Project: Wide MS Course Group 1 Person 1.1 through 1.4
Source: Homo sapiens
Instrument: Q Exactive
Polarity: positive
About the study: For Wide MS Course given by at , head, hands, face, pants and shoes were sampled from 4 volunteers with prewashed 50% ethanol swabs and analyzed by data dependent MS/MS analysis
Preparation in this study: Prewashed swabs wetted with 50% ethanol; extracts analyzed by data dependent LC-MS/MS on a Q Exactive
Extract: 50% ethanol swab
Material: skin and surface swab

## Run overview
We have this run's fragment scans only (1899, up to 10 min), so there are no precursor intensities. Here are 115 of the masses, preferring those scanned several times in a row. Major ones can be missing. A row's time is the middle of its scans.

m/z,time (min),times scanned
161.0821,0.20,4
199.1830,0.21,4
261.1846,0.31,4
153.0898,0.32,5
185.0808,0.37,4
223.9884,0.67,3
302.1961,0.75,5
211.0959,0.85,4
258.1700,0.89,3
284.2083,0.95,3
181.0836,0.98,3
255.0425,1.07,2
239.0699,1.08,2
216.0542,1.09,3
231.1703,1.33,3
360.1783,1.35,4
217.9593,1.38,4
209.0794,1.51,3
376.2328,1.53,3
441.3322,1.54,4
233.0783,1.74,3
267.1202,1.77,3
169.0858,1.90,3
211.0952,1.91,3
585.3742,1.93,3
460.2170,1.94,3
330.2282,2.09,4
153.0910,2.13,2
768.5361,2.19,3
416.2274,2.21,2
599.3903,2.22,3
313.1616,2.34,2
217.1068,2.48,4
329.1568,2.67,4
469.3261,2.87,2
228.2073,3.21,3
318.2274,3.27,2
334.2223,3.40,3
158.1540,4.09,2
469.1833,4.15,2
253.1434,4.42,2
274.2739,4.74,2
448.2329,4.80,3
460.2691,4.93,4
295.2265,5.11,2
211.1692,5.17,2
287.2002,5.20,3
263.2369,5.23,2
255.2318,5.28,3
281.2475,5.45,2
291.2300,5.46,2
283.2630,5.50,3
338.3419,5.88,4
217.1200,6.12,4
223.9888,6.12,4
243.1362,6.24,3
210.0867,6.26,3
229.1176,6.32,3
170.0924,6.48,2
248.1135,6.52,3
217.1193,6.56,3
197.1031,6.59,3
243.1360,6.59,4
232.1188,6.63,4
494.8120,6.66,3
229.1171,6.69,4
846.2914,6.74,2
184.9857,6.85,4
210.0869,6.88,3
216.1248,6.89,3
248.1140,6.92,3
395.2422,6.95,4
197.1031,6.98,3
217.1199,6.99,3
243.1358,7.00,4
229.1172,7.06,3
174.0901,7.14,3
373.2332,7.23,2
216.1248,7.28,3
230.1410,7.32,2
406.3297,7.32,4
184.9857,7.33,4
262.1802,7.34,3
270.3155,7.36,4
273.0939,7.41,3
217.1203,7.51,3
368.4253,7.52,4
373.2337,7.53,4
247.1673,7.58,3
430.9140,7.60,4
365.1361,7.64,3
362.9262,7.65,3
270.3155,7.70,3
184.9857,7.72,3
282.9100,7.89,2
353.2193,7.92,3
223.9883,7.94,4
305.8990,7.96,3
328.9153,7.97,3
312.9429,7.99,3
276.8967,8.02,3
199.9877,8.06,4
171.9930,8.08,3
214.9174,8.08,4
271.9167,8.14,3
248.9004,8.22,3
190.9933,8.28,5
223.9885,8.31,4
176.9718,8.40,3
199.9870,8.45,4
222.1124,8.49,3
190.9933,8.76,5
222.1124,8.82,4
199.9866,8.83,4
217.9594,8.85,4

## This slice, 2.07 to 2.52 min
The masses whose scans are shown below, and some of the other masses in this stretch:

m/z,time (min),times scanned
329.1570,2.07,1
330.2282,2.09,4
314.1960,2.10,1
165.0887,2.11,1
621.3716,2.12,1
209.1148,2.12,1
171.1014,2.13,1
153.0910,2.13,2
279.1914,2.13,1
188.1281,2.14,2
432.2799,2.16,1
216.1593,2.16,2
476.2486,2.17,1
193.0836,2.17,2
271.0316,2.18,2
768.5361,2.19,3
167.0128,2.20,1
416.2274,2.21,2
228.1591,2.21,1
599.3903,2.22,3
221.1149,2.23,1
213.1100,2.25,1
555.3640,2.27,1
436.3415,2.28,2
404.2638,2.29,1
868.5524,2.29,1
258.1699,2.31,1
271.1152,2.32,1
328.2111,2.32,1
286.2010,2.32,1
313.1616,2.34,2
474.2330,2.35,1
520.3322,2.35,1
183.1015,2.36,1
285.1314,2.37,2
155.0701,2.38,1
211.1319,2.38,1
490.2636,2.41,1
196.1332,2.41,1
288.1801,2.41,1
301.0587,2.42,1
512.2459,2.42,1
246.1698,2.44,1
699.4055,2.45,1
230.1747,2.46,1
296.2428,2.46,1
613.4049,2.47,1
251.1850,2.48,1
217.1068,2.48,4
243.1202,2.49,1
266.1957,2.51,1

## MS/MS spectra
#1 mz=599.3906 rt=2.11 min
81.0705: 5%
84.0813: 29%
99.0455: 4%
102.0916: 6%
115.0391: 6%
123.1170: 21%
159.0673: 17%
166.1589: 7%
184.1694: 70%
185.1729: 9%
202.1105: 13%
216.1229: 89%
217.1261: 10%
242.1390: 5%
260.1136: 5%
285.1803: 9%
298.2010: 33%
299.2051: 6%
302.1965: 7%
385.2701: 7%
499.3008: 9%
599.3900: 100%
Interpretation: Ion formula probably C31H55N2O9+.

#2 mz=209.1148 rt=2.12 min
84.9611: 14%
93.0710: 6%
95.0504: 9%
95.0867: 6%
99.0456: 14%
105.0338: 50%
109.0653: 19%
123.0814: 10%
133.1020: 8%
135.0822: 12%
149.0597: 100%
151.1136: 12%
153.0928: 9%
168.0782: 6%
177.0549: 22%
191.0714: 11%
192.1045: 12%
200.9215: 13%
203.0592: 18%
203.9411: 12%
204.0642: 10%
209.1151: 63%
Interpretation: Ion formula probably C10H18NaO3+. This spectrum alone may not be enough to confirm it. Much of the strong signal is not assigned to this ion.

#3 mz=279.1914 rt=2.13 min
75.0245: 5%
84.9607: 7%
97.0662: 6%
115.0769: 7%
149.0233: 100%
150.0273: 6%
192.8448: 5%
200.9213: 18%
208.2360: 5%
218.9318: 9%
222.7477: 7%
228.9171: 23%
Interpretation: Ion formula probably C12H27N2O5+. Another ion of the same compound would help confirm this.

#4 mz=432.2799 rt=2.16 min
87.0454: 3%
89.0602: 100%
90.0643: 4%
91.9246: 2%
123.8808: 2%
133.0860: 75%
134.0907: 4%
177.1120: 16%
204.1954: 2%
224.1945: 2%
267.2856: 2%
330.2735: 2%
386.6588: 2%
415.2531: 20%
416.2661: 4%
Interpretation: Likely Nonaethylene glycol, OCCOCCOCCOCCOCCOCCOCCOCCOCCO (C18H38O10, [M+NH4]+). Class: Organooxygen compounds.
Ranked candidates for C18H38O10 [M+NH4]+: Nonaethylene glycol, OCCOCCOCCOCCOCCOCCOCCOCCOCCO: 0.87; not listed: 0.13

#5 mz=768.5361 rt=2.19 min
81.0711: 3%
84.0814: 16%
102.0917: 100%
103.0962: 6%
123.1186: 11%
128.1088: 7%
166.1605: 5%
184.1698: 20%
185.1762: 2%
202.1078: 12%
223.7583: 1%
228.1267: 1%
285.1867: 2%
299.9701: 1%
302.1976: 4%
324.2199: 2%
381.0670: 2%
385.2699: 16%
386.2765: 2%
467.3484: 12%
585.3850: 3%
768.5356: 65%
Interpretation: Fragments with one fitting formula: 102.0917 C5H12NO+, 84.0814 C5H10N+. Often a marker: 84.0814 (lysine or pipecolate immonium); isomers are possible.

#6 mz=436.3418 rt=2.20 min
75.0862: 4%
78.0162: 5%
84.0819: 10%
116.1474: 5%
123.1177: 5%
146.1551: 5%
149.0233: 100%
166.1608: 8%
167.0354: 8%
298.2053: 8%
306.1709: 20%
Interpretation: Likely formula C26H42O4 ([M+NH4]+, ion C26H46NO4+). Class: Benzene and substituted derivatives. A better scan would help confirm this.
Ranked candidates for C26H42O4 [M+NH4]+: Dinonyl phthalate, CCCCCCCCCOC(=O)c1ccccc1C(=O)OCCCCCCCCC: 0.07; dinonan-2-yl benzene-1,3-dicarboxylate, CCCCCCCC(C)OC(=O)c1cccc(C(=O)OC(C)CCCCCCC)c1: 0.03; not listed: 0.90

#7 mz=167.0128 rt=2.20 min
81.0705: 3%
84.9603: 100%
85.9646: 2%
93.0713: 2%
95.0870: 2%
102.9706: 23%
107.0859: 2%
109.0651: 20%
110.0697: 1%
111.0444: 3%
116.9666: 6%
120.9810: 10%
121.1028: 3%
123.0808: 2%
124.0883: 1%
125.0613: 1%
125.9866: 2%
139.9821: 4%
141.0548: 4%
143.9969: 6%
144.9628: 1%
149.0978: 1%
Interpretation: Likely inorganic or metal-containing ion.

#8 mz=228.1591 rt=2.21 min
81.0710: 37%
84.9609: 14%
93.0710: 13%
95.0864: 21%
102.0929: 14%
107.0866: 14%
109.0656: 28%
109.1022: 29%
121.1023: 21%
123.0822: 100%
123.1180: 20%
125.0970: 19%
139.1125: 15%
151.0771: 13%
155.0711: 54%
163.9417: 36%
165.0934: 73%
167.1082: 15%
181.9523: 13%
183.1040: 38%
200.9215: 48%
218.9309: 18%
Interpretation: Ion formula probably C12H22NO3+.

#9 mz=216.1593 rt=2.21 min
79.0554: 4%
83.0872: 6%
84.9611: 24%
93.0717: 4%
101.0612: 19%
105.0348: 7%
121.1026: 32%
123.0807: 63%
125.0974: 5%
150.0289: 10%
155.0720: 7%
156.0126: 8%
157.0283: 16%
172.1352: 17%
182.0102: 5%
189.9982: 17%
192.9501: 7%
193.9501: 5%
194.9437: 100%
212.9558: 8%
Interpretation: Ion formula probably C11H22NO3+. A better scan would help confirm this. Much of the strong signal is not assigned to this ion.

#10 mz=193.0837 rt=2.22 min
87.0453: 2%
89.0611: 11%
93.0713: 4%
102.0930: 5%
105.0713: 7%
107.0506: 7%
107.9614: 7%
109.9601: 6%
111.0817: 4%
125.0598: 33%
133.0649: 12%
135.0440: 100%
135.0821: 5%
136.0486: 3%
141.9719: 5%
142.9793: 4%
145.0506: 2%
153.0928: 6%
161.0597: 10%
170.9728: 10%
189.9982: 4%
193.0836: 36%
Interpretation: Composition C9H14NaO3+; not identified further. Another ion of the same compound would help confirm this.

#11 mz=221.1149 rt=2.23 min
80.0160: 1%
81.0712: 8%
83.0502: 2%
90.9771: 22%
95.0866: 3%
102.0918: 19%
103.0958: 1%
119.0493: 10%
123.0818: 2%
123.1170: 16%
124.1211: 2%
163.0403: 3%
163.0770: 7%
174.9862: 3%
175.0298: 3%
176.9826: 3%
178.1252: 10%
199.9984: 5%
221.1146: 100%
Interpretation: Ion formula probably C11H18NaO3+. Another ion of the same compound would help confirm this.

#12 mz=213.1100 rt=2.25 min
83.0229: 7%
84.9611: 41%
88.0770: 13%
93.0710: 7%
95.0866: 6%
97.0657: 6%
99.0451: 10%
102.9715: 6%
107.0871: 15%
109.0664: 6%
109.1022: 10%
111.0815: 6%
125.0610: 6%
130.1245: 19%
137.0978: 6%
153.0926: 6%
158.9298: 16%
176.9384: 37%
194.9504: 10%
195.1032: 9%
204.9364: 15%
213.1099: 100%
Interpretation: Not annotated.

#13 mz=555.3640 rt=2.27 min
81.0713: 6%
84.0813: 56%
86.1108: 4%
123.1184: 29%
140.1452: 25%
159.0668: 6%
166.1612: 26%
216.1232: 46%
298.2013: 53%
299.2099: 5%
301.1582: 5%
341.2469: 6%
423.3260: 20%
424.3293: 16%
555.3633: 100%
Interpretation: Likely formula C29H50N2O8 ([M+H]+, ion C29H51N2O8+).

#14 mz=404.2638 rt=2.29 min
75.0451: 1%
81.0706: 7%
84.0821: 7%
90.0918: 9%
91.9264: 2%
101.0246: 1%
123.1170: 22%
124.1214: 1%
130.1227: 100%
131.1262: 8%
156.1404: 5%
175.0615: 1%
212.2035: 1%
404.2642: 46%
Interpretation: Ion formula probably C20H38NO7+.

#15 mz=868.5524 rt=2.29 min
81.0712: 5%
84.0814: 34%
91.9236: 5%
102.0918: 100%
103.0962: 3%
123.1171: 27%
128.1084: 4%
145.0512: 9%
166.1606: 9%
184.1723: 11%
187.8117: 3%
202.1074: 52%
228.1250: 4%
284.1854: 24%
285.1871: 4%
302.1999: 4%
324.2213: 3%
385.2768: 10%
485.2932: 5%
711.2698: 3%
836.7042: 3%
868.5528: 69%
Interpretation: Fragments with one fitting formula: 145.0512 C7H5N4+, 123.1171 C9H15+, 102.0918 C5H12NO+, 84.0814 C5H10N+. Often a marker: 84.0814 (lysine or pipecolate immonium); isomers are possible.

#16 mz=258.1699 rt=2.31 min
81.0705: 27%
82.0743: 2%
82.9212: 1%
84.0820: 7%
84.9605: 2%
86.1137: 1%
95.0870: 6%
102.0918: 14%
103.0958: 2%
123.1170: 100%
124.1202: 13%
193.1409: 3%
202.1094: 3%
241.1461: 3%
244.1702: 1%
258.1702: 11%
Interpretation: Ion formula probably C13H24NO4+. Another ion of the same compound would help confirm this.

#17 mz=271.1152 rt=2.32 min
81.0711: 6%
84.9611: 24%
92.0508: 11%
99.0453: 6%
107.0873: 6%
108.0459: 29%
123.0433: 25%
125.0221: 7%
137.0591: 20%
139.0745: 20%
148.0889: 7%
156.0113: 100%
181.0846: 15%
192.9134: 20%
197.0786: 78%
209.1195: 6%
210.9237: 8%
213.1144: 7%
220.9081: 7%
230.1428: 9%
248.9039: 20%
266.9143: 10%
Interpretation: Precursor loses C5H8O4 to 139.0745.

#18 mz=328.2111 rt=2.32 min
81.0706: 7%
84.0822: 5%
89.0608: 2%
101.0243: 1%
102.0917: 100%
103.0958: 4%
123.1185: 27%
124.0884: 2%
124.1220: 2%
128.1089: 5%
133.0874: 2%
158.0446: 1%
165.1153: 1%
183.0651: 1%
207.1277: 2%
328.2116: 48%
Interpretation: Fragments with one fitting formula: 102.0917 C5H12NO+, 81.0706 C6H9+. Ranked ion formulas (unconfirmed): C17H30NO5+ 0.32.

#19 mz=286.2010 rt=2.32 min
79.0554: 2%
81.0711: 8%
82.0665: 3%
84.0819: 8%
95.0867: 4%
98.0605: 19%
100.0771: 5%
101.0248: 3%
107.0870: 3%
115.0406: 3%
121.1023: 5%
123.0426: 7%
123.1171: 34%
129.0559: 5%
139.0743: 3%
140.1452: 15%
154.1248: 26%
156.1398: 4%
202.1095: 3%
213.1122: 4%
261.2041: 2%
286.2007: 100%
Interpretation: Ion formula probably C15H28NO4+.

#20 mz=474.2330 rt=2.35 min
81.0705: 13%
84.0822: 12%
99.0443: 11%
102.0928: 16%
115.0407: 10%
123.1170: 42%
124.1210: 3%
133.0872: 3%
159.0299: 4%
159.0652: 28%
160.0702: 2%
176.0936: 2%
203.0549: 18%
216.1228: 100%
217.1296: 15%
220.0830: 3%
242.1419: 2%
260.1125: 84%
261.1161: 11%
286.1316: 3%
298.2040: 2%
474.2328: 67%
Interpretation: Ion formula probably C22H36NO10+.

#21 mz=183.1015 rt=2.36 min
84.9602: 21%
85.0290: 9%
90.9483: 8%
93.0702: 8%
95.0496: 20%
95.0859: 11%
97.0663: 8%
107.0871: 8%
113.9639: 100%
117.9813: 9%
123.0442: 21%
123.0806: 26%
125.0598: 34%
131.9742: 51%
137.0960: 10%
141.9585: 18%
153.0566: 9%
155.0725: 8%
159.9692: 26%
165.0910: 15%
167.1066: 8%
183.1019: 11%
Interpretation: Precursor loses H2O to 165.0910, C2H4O2 to 123.0806. Likely formula C10H14O3 ([M+H]+, ion C10H15O3+). Much of the strong signal is not assigned to this ion.

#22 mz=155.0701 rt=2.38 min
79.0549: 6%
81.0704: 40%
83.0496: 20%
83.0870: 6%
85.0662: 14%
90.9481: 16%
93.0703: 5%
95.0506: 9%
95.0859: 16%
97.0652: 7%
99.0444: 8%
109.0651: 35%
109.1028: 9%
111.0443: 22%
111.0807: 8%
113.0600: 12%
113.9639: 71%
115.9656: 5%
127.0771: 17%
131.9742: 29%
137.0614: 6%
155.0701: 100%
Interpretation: Precursor loses C2H2O to 113.0600, CO2 to 111.0807, CH2O2 to 109.0651, C2H2O3 to 81.0704. Composition C8H11O3+; not identified further. May be an in-source fragment.

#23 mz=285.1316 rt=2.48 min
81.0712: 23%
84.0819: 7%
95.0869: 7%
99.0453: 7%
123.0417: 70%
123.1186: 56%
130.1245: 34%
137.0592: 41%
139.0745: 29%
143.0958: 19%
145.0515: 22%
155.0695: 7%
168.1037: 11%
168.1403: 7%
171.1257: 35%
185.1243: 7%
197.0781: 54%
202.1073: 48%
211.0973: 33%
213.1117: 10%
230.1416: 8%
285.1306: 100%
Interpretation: Precursor loses C6H10O4 to 139.0745. Fragments with one fitting formula: 145.0515 C7H5N4+.

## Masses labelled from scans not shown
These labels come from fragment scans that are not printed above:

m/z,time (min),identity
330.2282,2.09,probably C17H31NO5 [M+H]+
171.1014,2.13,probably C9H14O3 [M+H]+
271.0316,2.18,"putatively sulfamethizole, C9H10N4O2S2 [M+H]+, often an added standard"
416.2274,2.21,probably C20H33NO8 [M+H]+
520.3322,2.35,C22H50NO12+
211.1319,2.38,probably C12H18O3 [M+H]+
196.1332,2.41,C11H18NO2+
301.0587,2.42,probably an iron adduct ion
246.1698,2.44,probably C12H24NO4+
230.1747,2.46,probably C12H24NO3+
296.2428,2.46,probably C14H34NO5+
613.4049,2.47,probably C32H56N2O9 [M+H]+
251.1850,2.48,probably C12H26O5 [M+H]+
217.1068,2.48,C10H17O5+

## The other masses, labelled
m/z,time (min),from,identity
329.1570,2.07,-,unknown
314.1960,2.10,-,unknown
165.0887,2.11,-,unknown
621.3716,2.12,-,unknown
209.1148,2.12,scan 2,tentatively C10H18NaO3+ (the spectrum may be mixed)
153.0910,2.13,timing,probably [M+H-H2O]+ of the molecule that gives 171.1014 (C9H14O3)
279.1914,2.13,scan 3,tentatively C12H27N2O5+
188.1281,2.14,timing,probably [M+NH4]+ of the molecule that gives 171.1014 (C9H14O3)
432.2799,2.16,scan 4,"likely Nonaethylene glycol, C18H38O10 [M+NH4]+, usually a lab contaminant"
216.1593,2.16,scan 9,tentatively C11H22NO3+ (the spectrum may be mixed)
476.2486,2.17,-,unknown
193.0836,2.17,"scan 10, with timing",probably [M+Na]+ of the molecule that gives 171.1014 (C9H14O3)
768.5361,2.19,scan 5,unknown
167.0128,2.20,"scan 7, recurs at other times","probably an inorganic or metal-containing ion (perhaps background, or a peak's tail)"
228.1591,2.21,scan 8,tentatively C12H22NO3+
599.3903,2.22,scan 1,tentatively C31H55N2O9+
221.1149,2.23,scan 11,tentatively C11H18NaO3+
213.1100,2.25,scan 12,unknown
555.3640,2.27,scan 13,probably C29H50N2O8 [M+H]+
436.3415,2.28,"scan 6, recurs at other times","probably C26H42O4 [M+NH4]+ (perhaps background, or a peak's tail)"
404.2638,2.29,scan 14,tentatively C20H38NO7+
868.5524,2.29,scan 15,unknown
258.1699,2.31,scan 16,tentatively C13H24NO4+
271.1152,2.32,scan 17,unknown
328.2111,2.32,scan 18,unknown
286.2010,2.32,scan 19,tentatively C15H28NO4+
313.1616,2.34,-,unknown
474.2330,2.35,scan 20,tentatively C22H36NO10+
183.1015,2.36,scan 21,probably C10H14O3 [M+H]+ (the spectrum may be mixed)
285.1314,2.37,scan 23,unknown
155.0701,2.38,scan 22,C8H11O3+
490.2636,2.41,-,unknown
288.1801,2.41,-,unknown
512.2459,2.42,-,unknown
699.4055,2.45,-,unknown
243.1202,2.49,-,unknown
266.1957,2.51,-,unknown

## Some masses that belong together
- At 2.13 min, 4 masses probably come from one molecule, C9H14O3: 171.1014 [M+H]+, 193.0836 [M+Na]+, 188.1281 [M+NH4]+ and 153.0910 [M+H-H2O]+.